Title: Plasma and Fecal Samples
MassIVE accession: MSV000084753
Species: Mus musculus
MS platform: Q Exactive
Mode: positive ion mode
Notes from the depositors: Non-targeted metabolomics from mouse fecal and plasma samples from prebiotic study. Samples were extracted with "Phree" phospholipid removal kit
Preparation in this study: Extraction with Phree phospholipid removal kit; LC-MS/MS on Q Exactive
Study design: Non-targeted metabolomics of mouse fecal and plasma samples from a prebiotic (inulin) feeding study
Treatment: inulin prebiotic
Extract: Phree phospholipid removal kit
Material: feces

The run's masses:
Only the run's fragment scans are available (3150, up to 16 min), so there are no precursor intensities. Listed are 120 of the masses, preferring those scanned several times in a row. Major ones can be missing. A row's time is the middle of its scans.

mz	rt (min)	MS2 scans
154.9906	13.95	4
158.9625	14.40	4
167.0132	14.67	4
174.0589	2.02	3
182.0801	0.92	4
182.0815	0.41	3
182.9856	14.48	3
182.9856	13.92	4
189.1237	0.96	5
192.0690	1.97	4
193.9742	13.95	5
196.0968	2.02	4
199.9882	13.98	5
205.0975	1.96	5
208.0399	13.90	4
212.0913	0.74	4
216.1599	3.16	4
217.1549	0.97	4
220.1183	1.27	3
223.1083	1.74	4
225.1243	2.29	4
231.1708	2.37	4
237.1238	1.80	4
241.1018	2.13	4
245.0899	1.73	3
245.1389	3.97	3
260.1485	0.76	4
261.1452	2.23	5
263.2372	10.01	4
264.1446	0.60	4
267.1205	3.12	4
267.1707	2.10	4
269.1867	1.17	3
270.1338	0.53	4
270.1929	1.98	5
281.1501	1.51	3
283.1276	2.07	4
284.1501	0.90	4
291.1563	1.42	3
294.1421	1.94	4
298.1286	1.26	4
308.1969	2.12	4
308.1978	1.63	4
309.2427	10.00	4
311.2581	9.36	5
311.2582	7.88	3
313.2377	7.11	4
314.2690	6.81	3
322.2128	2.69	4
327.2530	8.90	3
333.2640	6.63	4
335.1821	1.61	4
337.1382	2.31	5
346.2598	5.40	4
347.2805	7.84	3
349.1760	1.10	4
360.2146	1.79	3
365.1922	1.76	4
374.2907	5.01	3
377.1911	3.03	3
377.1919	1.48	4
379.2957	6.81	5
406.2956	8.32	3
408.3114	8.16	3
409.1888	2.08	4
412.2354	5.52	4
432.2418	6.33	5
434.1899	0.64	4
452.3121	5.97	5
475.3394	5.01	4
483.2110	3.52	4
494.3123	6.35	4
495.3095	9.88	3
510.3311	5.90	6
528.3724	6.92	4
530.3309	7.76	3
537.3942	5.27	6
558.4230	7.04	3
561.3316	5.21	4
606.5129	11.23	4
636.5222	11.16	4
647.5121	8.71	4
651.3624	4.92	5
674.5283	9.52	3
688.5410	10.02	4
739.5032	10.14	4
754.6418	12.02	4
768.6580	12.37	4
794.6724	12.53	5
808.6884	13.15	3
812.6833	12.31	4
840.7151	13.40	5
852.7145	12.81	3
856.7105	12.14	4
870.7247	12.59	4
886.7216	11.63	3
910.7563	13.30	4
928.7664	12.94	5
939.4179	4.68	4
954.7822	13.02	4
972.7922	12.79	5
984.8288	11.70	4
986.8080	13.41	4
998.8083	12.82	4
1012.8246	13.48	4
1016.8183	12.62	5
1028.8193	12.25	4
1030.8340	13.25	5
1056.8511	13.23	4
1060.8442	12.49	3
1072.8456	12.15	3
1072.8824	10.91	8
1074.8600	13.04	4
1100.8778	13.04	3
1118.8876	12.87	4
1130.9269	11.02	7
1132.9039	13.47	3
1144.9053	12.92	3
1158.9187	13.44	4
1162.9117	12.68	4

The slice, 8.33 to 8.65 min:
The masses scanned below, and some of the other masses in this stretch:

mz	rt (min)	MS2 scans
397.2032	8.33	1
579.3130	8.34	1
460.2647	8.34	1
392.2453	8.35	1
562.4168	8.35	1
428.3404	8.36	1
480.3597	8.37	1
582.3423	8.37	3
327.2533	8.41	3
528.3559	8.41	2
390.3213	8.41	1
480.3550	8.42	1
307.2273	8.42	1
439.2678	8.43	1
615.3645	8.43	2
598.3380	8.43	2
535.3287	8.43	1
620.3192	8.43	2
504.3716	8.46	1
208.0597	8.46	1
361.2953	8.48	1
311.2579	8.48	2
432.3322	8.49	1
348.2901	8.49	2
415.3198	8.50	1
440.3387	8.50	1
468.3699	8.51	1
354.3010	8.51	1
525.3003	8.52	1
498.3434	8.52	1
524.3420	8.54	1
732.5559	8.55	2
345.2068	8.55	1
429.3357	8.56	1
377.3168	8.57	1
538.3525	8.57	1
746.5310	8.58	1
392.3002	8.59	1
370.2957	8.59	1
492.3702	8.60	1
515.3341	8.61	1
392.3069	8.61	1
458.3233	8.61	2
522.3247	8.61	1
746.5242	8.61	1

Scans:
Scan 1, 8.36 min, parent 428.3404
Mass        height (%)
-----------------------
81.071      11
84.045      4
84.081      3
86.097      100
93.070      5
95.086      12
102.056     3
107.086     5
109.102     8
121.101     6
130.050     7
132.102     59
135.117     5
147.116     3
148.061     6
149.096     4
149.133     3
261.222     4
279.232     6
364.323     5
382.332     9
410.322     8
Ion C24H46NO5+, likely [M+H]+ of C24H45NO5; structure open. Confidence 0.86. Likely class: Carboxylic acids and derivatives.
Peak formulas, by exact mass:
  81.071 = C6H9+
  86.097 = C5H12N+
  93.070 = C7H9+
  95.086 = C7H11+
  107.086 = C8H11+
  109.102 = C8H13+
  121.101 = C9H13+
  130.050 = C5H8NO3+
  132.102 = C6H14NO2+
  135.117 = C10H15+
  148.061 = C5H10NO4+
  149.096 = C10H13O+
  279.232 = C18H31O2+ loss of C6H15NO3
  364.323 = C23H42NO2+ loss of CH2O2 + H2O
  382.332 = C23H44NO3+ loss of CH2O2

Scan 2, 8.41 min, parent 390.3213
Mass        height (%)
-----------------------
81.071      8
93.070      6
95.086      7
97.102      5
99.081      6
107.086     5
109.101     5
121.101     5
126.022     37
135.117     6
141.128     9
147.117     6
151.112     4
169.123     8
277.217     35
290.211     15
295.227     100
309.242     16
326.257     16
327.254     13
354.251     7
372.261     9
Small ions: 147.117 C11H15+, 135.117 C10H15+, 121.101 C9H13+, 107.086 C8H11+, 99.081 C6H11O+, 95.086 C7H11+, 93.070 C7H9+, 81.071 C6H9+.

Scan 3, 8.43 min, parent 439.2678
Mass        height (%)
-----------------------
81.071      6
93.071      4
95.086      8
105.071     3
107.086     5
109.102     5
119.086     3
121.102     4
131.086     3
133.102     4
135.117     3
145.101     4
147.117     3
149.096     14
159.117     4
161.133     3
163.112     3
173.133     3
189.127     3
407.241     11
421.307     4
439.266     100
Losses from the precursor: CH4O to 407.241. Small ions: 173.133 C13H17+, 161.133 C12H17+, 159.117 C12H15+, 147.117 C11H15+, 145.101 C11H13+, 135.117 C10H15+, 133.102 C10H13+, 131.086 C10H11+, 121.102 C9H13+, 119.086 C9H11+, 109.102 C8H13+, 107.086 C8H11+, 105.071 C8H9+, 95.086 C7H11+, 93.071 C7H9+, 81.071 C6H9+. Tentative formulas, best first: C22H40NaO7+, score 0.12.

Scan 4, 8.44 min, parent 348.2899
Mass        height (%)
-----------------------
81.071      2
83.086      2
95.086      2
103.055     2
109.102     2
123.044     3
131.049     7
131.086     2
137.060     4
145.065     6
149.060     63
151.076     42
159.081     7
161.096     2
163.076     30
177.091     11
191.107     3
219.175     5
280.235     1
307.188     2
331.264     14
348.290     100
The ion is C22H38NO2+. Confidence 1.00.
Peak formulas, by exact mass:
  123.044 = C7H7O2+
  131.049 = C9H7O+
  137.060 = C8H9O2+
  145.065 = C10H9O+
  149.060 = C9H9O2+ loss of C13H29N
  151.076 = C9H11O2+ loss of C13H27N
  159.081 = C11H11O+
  163.076 = C10H11O2+ loss of C12H27N
  177.091 = C11H13O2+ loss of C11H25N
  191.107 = C12H15O2+ loss of C10H23N
  219.175 = C15H23O+ loss of C7H15NO
  331.264 = C22H35O2+ loss of NH3
  348.290 = C22H38NO2+ precursor

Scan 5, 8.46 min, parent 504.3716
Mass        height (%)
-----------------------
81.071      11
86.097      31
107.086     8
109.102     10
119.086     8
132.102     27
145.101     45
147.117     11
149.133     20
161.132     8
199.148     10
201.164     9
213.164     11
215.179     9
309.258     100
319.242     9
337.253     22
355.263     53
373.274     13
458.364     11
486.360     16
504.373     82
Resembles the [M+H]+ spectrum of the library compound (CC(CCC(=O)OCC(C)(C)N)C1CCC2C3CCC4CC(O)CCC4(C)C3CC(=O)C12C, m/z 462.3578); the precursor differs by +C2H2O. Likely C30H49NO5, observed as [M+H]+. Treat the relationship as a lead only.
Peak formulas, by exact mass:
  107.086 = C8H11+
  109.102 = C8H13+
  119.086 = C9H11+
  132.102 = C6H14NO2+
  145.101 = C11H13+
  147.117 = C11H15+
  149.133 = C11H17+
  161.132 = C12H17+
  199.148 = C15H19+
  201.164 = C15H21+
  213.164 = C16H21+
  215.179 = C16H23+
  309.258 = C23H33+ loss of C7H17NO5
  355.263 = C24H35O2+ loss of C6H15NO3
  373.274 = C24H37O3+ loss of C6H13NO2
  486.360 = C30H48NO4+ loss of H2O
  504.373 = C30H50NO5+ precursor

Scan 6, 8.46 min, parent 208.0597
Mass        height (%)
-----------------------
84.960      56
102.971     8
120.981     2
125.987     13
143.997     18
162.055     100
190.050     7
Ion C10H10NO4+, likely [M+H]+ of C10H9NO4; structure open. Confidence 0.95.
Peak formulas, by exact mass:
  162.055 = C9H8NO2+ loss of CH2O2
  190.050 = C10H8NO3+ loss of H2O
Chance of each structure for C10H9NO4 [M+H]+:
  0.09 2-(6-hydroxy-2-oxo-1,3-dihydroindol-3-yl)acetic acid, O=C(O)CC1C(=O)Nc2cc(O)ccc21
  0.06 2-(7-hydroxy-2-oxo-1,3-dihydroindol-3-yl)acetic acid, O=C(O)CC1C(=O)Nc2c(O)cccc21
  0.04 2-(5-hydroxy-2-oxo-1,3-dihydroindol-3-yl)acetic acid, O=C(O)CC1C(=O)Nc2ccc(O)cc21 (in silico)
  0.03 2-(5,6-dihydroxy-1H-indol-3-yl)acetic acid, O=C(O)Cc1c[nH]c2cc(O)c(O)cc12
  0.78 not listed

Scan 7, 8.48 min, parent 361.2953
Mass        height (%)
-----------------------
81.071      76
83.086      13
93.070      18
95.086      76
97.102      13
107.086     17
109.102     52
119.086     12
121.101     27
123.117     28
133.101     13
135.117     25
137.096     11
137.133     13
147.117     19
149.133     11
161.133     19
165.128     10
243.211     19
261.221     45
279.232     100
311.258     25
Ion C20H41O5+, likely [M+H]+ of C20H40O5; structure open. Confidence 0.99.
Peak formulas, by exact mass:
  81.071 = C6H9+
  83.086 = C6H11+
  93.070 = C7H9+
  95.086 = C7H11+
  97.102 = C7H13+
  107.086 = C8H11+
  109.102 = C8H13+
  119.086 = C9H11+
  121.101 = C9H13+
  123.117 = C9H15+
  133.101 = C10H13+
  135.117 = C10H15+
  137.096 = C9H13O+
  137.133 = C10H17+
  147.117 = C11H15+
  149.133 = C11H17+
  161.133 = C12H17+
  165.128 = C11H17O+
  243.211 = C18H27+
  261.221 = C18H29O+
  279.232 = C18H31O2+
  311.258 = C19H35O3+

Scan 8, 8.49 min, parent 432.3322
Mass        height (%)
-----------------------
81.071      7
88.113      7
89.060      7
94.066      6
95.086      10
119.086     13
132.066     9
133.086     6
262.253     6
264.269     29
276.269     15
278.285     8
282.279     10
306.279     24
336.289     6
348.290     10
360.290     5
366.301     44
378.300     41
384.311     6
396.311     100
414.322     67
Ion C23H46NO6+, likely [M+H]+ of C23H45NO6; structure open. Confidence 0.78.
Peak formulas, by exact mass:
  81.071 = C6H9+
  88.113 = C5H14N+
  94.066 = C6H8N+
  95.086 = C7H11+
  119.086 = C9H11+
  132.066 = C5H10NO3+
  264.269 = C18H34N+ loss of C5H12O6
  278.285 = C19H36N+ loss of C4H10O6
  282.279 = C18H36NO+ loss of C5H10O5
  306.279 = C20H36NO+
  336.289 = C21H38NO2+
  348.290 = C22H38NO2+
  360.290 = C23H38NO2+
  366.301 = C22H40NO3+
  378.300 = C23H40NO3+ loss of 3 H2O
  384.311 = C22H42NO4+ loss of CH4O2
  396.311 = C23H42NO4+ loss of 2 H2O
  414.322 = C23H44NO5+ loss of H2O

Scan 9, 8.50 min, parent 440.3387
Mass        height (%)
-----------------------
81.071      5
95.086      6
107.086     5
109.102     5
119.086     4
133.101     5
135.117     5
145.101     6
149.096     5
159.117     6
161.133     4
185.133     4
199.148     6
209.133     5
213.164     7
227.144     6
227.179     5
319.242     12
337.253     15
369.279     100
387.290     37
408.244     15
C25H42O5, [M+NH4]+: Cholic Acid, Methyl Ester or an isomer (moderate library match). COC(=O)CCC(C)C1CCC2C3C(O)CC4CC(O)CCC4(C)C3CC(O)C12C.
Peak formulas, by exact mass:
  159.117 = C12H15+
  199.148 = C15H19+
  209.133 = C16H17+
  213.164 = C16H21+
  337.253 = C24H33O+
  369.279 = C25H37O2+
  387.290 = C25H39O3+ loss of 2 H2O + NH3

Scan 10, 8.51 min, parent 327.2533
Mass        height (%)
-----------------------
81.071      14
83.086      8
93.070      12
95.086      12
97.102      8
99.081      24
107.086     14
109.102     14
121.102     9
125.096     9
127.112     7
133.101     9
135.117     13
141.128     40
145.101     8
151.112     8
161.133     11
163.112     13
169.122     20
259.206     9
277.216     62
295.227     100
Ion C19H35O4+, likely [M+H]+ of C19H34O4; structure open. Confidence 0.99.
Peak formulas, by exact mass:
  81.071 = C6H9+
  83.086 = C6H11+
  93.070 = C7H9+
  95.086 = C7H11+
  97.102 = C7H13+
  99.081 = C6H11O+
  107.086 = C8H11+
  109.102 = C8H13+
  121.102 = C9H13+
  125.096 = C8H13O+
  127.112 = C8H15O+
  133.101 = C10H13+
  135.117 = C10H15+ loss of C9H20O4
  141.128 = C9H17O+ loss of C10H18O3
  145.101 = C11H13+
  151.112 = C10H15O+ loss of C9H20O3
  161.133 = C12H17+
  163.112 = C11H15O+
  169.122 = C10H17O2+ loss of C9H18O2
  259.206 = C18H27O+
  277.216 = C18H29O2+
  295.227 = C18H31O3+ loss of CH4O
Chance of each structure for C19H34O4 [M+H]+:
  0.09 CCCCCC(=O)CCCC(=O)CCCCCCCC(=O)OC (in silico)
  0.07 methyl 9,12-dioxooctadecanoate, CCCCCCC(=O)CCC(=O)CCCCCCCC(=O)OC
  0.84 not listed

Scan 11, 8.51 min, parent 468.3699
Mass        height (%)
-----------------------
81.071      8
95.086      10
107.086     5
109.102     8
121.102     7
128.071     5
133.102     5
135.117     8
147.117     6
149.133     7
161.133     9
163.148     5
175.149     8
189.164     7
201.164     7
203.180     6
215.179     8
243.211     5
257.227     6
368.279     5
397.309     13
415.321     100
The ion is C27H50NO5+. Confidence 1.00.
Peak formulas, by exact mass:
  81.071 = C6H9+
  95.086 = C7H11+
  107.086 = C8H11+
  109.102 = C8H13+
  121.102 = C9H13+
  133.102 = C10H13+
  135.117 = C10H15+
  147.117 = C11H15+
  149.133 = C11H17+
  161.133 = C12H17+
  163.148 = C12H19+
  175.149 = C13H19+
  189.164 = C14H21+
  201.164 = C15H21+
  203.180 = C15H23+
  215.179 = C16H23+
  243.211 = C18H27+
  257.227 = C19H29+
  368.279 = C21H38NO4+ loss of C6H12O
  397.309 = C27H41O2+
  415.321 = C27H43O3+ loss of 2 H2O + NH3

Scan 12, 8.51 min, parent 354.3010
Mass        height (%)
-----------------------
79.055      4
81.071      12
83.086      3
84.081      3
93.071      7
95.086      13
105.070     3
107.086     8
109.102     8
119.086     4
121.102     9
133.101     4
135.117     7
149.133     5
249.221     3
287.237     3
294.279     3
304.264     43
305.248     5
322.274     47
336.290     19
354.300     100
Ion C21H40NO3+, likely [M+H]+ of C21H39NO3; structure open. Confidence 0.82.
Peak formulas, by exact mass:
  79.055 = C6H7+
  81.071 = C6H9+
  83.086 = C6H11+
  84.081 = C5H10N+
  93.071 = C7H9+
  95.086 = C7H11+
  105.070 = C8H9+
  107.086 = C8H11+
  109.102 = C8H13+
  119.086 = C9H11+
  121.102 = C9H13+
  133.101 = C10H13+
  135.117 = C10H15+
  149.133 = C11H17+
  249.221 = C17H29O+ loss of C4H11NO2
  287.237 = C20H31O+
  294.279 = C19H36NO+ loss of C2H4O2
  304.264 = C20H34NO+
  305.248 = C20H33O2+
  322.274 = C20H36NO2+ loss of CH4O
  336.290 = C21H38NO2+ loss of H2O
  354.300 = C21H40NO3+ precursor

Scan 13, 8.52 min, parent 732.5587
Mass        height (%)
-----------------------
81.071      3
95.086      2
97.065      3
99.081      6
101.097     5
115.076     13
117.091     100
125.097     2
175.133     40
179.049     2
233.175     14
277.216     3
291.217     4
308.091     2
Small ions: 117.091 C6H13O2+, 115.076 C6H11O2+, 99.081 C6H11O+. Tentative formulas, best first: C47H74NO5+, score 0.22; C40H78NO10+, score 0.16.

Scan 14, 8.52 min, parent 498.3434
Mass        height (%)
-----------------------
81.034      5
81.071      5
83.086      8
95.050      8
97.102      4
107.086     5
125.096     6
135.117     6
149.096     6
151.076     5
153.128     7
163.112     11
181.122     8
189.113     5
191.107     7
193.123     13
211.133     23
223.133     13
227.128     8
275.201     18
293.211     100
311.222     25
The ion is C27H48NO7+. Confidence 0.91.
Peak formulas, by exact mass:
  81.034 = C5H5O+
  81.071 = C6H9+
  83.086 = C6H11+
  95.050 = C6H7O+
  97.102 = C7H13+
  107.086 = C8H11+
  125.096 = C8H13O+
  135.117 = C10H15+
  149.096 = C10H13O+
  151.076 = C9H11O2+
  153.128 = C10H17O+
  163.112 = C11H15O+
  181.122 = C11H17O2+
  189.113 = C9H17O4+
  191.107 = C12H15O2+
  193.123 = C12H17O2+
  211.133 = C12H19O3+
  223.133 = C13H19O3+
  227.128 = C12H19O4+
  275.201 = C18H27O2+
  293.211 = C18H29O3+
  311.222 = C18H31O4+ loss of C9H17NO3

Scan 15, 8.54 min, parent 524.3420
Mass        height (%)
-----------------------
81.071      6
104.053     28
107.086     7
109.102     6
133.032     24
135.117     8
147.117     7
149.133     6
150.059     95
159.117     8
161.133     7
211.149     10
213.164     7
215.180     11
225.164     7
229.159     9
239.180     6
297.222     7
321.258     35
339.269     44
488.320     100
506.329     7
Neutral formula C29H49NO5S ([M+H]+); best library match Met-DCA, SMILES CSCCC(NC(=O)CCC(C)C1CCC2C3CCC4CC(O)CCC4(C)C3CC(O)C12C)C(=O)O. The isomer Met-HDCA (CSCCC(NC(=O)CCC(C)C1CCC2C3CC(O)C4CC(O)CCC4(C)C3CCC12C)C(=O)O) fits about as well.
Peak formulas, by exact mass:
  81.071 = C6H9+
  104.053 = C4H10NS+
  107.086 = C8H11+
  109.102 = C8H13+
  133.032 = C5H9O2S+
  135.117 = C10H15+
  147.117 = C11H15+
  149.133 = C11H17+
  150.059 = C5H12NO2S+
  159.117 = C12H15+
  161.133 = C12H17+
  211.149 = C16H19+
  213.164 = C16H21+
  215.180 = C16H23+
  225.164 = C17H21+
  229.159 = C16H21O+
  239.180 = C18H23+
  297.222 = C21H29O+
  339.269 = C24H35O+
  488.320 = C29H46NO3S+ loss of 2 H2O
  506.329 = C29H48NO4S+ loss of H2O

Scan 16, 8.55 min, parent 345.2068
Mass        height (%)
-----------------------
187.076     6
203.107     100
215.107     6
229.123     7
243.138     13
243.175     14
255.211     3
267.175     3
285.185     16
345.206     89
Ion C21H29O4+, likely [M+H]+ of C21H28O4; structure open. Confidence 0.99.
Peak formulas, by exact mass:
  187.076 = C12H11O2+ loss of C9H18O2
  203.107 = C13H15O2+ loss of C8H14O2
  215.107 = C14H15O2+ loss of C7H14O2
  229.123 = C15H17O2+ loss of C6H12O2
  243.138 = C16H19O2+ loss of C5H10O2
  243.175 = C17H23O+ loss of C4H6O3
  285.185 = C19H25O2+ loss of C2H4O2
  345.206 = C21H29O4+ precursor
Chance of each structure for C21H28O4 [M+H]+:
  0.13 COC(=O)C1(C)CCCC2(C)c3cc(O)c(C(C)C)cc3C(=O)CC12
  0.10 COC(=O)C1(C)CCCC2(C)c3cc(OC)c(C(C)=O)cc3CCC12
  0.05 COC(=O)C1(C)CCCC2(C)c3ccc(C(C)C)cc3OC(=O)CC12
  0.72 not listed

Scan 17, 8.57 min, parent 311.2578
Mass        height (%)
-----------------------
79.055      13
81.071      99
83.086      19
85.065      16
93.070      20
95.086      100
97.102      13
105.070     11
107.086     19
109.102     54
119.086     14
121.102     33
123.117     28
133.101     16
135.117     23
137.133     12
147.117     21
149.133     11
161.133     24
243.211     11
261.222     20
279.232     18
The ion is C19H35O3+. Confidence 1.00.
Peak formulas, by exact mass:
  79.055 = C6H7+
  81.071 = C6H9+
  83.086 = C6H11+
  85.065 = C5H9O+
  93.070 = C7H9+
  95.086 = C7H11+
  97.102 = C7H13+
  105.070 = C8H9+
  107.086 = C8H11+
  109.102 = C8H13+
  119.086 = C9H11+
  121.102 = C9H13+ loss of C10H22O3
  123.117 = C9H15+ loss of C10H20O3
  133.101 = C10H13+
  135.117 = C10H15+ loss of C9H20O3
  137.133 = C10H17+ loss of C9H18O3
  147.117 = C11H15+
  149.133 = C11H17+ loss of C8H18O3
  161.133 = C12H17+
  243.211 = C18H27+
  261.222 = C18H29O+
  279.232 = C18H31O2+ loss of CH4O

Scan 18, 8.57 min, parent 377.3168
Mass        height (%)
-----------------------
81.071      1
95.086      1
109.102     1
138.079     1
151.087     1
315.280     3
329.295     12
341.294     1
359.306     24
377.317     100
The ion is C23H41N2O2+. Confidence 0.99.
Peak formulas, by exact mass:
  151.087 = C8H11N2O+
  315.280 = C21H35N2+ loss of C2H6O2
  329.295 = C22H37N2+ loss of CH4O2
  359.306 = C23H39N2O+ loss of H2O
  377.317 = C23H41N2O2+ precursor

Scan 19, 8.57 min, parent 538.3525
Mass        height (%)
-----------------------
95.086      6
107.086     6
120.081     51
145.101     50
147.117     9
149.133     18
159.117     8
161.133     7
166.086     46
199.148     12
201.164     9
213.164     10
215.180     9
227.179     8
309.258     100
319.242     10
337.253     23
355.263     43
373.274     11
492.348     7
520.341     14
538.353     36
Ion C33H48NO5+, likely [M+H]+ of C33H47NO5; structure open. Confidence 0.92.
Peak formulas, by exact mass:
  95.086 = C7H11+
  107.086 = C8H11+
  120.081 = C8H10N+
  145.101 = C11H13+
  147.117 = C11H15+
  149.133 = C11H17+
  159.117 = C12H15+
  161.133 = C12H17+
  166.086 = C9H12NO2+
  199.148 = C15H19+
  201.164 = C15H21+
  213.164 = C16H21+
  215.180 = C16H23+
  227.179 = C17H23+
  309.258 = C23H33+
  319.242 = C24H31+
  337.253 = C24H33O+
  355.263 = C24H35O2+ loss of C9H13NO3
  373.274 = C24H37O3+ loss of C9H11NO2
  492.348 = C32H46NO3+ loss of CH2O2
  520.341 = C33H46NO4+ loss of H2O
  538.353 = C33H48NO5+ precursor
Chance of each structure for C33H47NO5 [M+H]+:
  0.17 CC(CCC(=O)NC(Cc1ccccc1)C(=O)O)C1CCC2C3CCC4CC(O)CCC4(C)C3CC(=O)C12C (in silico)
  0.83 not listed

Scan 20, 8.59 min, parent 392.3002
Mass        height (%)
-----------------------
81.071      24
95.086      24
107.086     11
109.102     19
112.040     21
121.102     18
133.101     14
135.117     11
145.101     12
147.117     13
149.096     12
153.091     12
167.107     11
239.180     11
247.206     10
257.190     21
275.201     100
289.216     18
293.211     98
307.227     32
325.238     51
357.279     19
The ion is C20H42NO6+. Confidence 0.98. Likely class: Fatty Acyls.
Peak formulas, by exact mass:
  81.071 = C6H9+
  95.086 = C7H11+
  107.086 = C8H11+
  109.102 = C8H13+
  121.102 = C9H13+
  133.101 = C10H13+
  135.117 = C10H15+
  145.101 = C11H13+
  147.117 = C11H15+
  149.096 = C10H13O+
  153.091 = C9H13O2+
  167.107 = C10H15O2+
  247.206 = C17H27O+
  275.201 = C18H27O2+
  289.216 = C19H29O2+
  293.211 = C18H29O3+
  307.227 = C19H31O3+
  325.238 = C19H33O4+

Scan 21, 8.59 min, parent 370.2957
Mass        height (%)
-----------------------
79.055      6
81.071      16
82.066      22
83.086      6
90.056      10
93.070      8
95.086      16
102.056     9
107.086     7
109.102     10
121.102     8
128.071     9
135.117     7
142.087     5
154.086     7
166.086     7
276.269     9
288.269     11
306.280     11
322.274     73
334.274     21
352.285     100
Tentative composition C21H40NO4+. Confidence 0.79.
Peak formulas, by exact mass:
  79.055 = C6H7+
  81.071 = C6H9+
  82.066 = C5H8N+
  83.086 = C6H11+
  90.056 = C3H8NO2+
  93.070 = C7H9+
  95.086 = C7H11+
  102.056 = C4H8NO2+
  107.086 = C8H11+
  109.102 = C8H13+
  121.102 = C9H13+
  128.071 = C6H10NO2+
  135.117 = C10H15+
  142.087 = C7H12NO2+
  154.086 = C8H12NO2+
  166.086 = C9H12NO2+
  276.269 = C19H34N+ loss of C2H6O4
  288.269 = C20H34N+
  306.280 = C20H36NO+ loss of CH2O2 + H2O
  322.274 = C20H36NO2+ loss of CH4O2
  334.274 = C21H36NO2+ loss of 2 H2O
  352.285 = C21H38NO3+ loss of H2O

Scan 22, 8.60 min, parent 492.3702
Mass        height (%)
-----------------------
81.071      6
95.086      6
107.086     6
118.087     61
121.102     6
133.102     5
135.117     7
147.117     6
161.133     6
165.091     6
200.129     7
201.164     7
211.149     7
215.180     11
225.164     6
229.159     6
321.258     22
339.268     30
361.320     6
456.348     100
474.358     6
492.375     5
Val-UDCA, CC(C)C(NC(=O)CCC(C)C1CCC2C3C(O)CC4CC(O)CCC4(C)C3CCC12C)C(=O)O or a close isomer (C29H49NO5, [M+H]+). Confidence 0.93.
Peak formulas, by exact mass:
  81.071 = C6H9+
  95.086 = C7H11+
  107.086 = C8H11+
  118.087 = C5H12NO2+
  121.102 = C9H13+
  133.102 = C10H13+
  135.117 = C10H15+
  147.117 = C11H15+
  161.133 = C12H17+
  165.091 = C10H13O2+
  200.129 = C10H18NO3+
  201.164 = C15H21+
  211.149 = C16H19+
  215.180 = C16H23+
  225.164 = C17H21+
  229.159 = C16H21O+
  456.348 = C29H46NO3+ loss of 2 H2O
  474.358 = C29H48NO4+ loss of H2O
  492.375 = C29H50NO5+ precursor

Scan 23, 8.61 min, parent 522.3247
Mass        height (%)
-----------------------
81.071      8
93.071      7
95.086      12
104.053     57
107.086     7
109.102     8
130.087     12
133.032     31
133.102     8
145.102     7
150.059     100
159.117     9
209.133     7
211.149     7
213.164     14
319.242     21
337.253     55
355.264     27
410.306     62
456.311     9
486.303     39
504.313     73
Tentative composition C29H48NO5S+. Confidence 0.89.
Peak formulas, by exact mass:
  81.071 = C6H9+
  93.071 = C7H9+
  95.086 = C7H11+
  104.053 = C4H10NS+
  107.086 = C8H11+
  109.102 = C8H13+
  130.087 = C6H12NO2+
  133.032 = C5H9O2S+
  133.102 = C10H13+
  145.102 = C11H13+
  150.059 = C5H12NO2S+
  159.117 = C12H15+
  209.133 = C16H17+
  211.149 = C16H19+
  213.164 = C16H21+
  337.253 = C24H33O+
  355.264 = C24H35O2+ loss of C5H13NO3S
  410.306 = C27H40NO2+
  456.311 = C28H42NO4+
  486.303 = C29H44NO3S+ loss of 2 H2O
  504.313 = C29H46NO4S+ loss of H2O

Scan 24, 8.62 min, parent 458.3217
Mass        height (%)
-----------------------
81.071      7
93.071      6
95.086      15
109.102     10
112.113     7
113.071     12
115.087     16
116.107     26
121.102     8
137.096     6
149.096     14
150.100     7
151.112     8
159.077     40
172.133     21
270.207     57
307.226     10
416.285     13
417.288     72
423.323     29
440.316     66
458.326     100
Small ions: 159.077 C6H11N2O3+, 121.102 C9H13+, 116.107 C6H14NO+, 115.087 C5H11N2O+, 113.071 C5H9N2O+, 112.113 C7H14N+, 109.102 C8H13+, 95.086 C7H11+, 93.071 C7H9+, 81.071 C6H9+.

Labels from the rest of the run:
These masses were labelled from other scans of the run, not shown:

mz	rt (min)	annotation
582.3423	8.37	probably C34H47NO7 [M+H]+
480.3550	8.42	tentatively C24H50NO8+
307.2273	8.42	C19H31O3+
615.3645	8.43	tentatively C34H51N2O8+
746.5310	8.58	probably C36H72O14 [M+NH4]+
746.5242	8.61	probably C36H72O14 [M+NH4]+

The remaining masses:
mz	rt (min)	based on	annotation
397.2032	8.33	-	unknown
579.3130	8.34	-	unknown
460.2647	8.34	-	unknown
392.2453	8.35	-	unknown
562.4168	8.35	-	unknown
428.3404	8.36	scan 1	probably C24H45NO5 [M+H]+
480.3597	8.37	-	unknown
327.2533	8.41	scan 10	probably C19H34O4 [M+H]+
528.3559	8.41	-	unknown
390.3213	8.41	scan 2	unknown
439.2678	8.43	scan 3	unknown
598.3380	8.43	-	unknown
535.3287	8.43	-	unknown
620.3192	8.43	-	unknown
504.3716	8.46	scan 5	probably C30H49NO5 [M+H]+
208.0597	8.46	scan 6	probably C10H9NO4 [M+H]+
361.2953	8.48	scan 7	probably C20H40O5 [M+H]+
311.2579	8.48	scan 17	C19H35O3+
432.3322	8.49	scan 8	probably C23H45NO6 [M+H]+
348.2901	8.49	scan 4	C22H38NO2+
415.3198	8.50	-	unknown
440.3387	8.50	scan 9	tentatively Cholic Acid, Methyl Ester or an isomer, C25H42O5 [M+NH4]+
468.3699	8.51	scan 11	C27H50NO5+
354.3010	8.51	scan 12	probably C21H39NO3 [M+H]+
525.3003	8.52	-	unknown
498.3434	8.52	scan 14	C27H48NO7+
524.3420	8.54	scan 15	putatively Met-DCA or an isomer, C29H49NO5S [M+H]+
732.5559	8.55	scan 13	unknown
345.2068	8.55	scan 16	probably C21H28O4 [M+H]+
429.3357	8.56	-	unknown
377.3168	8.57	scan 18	C23H41N2O2+
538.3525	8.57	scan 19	probably C33H47NO5 [M+H]+
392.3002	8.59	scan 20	C20H42NO6+
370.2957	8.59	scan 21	tentatively C21H40NO4+
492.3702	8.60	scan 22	Val-UDCA or an isomer, C29H49NO5 [M+H]+
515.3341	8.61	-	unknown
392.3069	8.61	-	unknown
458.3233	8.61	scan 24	unknown
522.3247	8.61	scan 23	tentatively C29H48NO5S+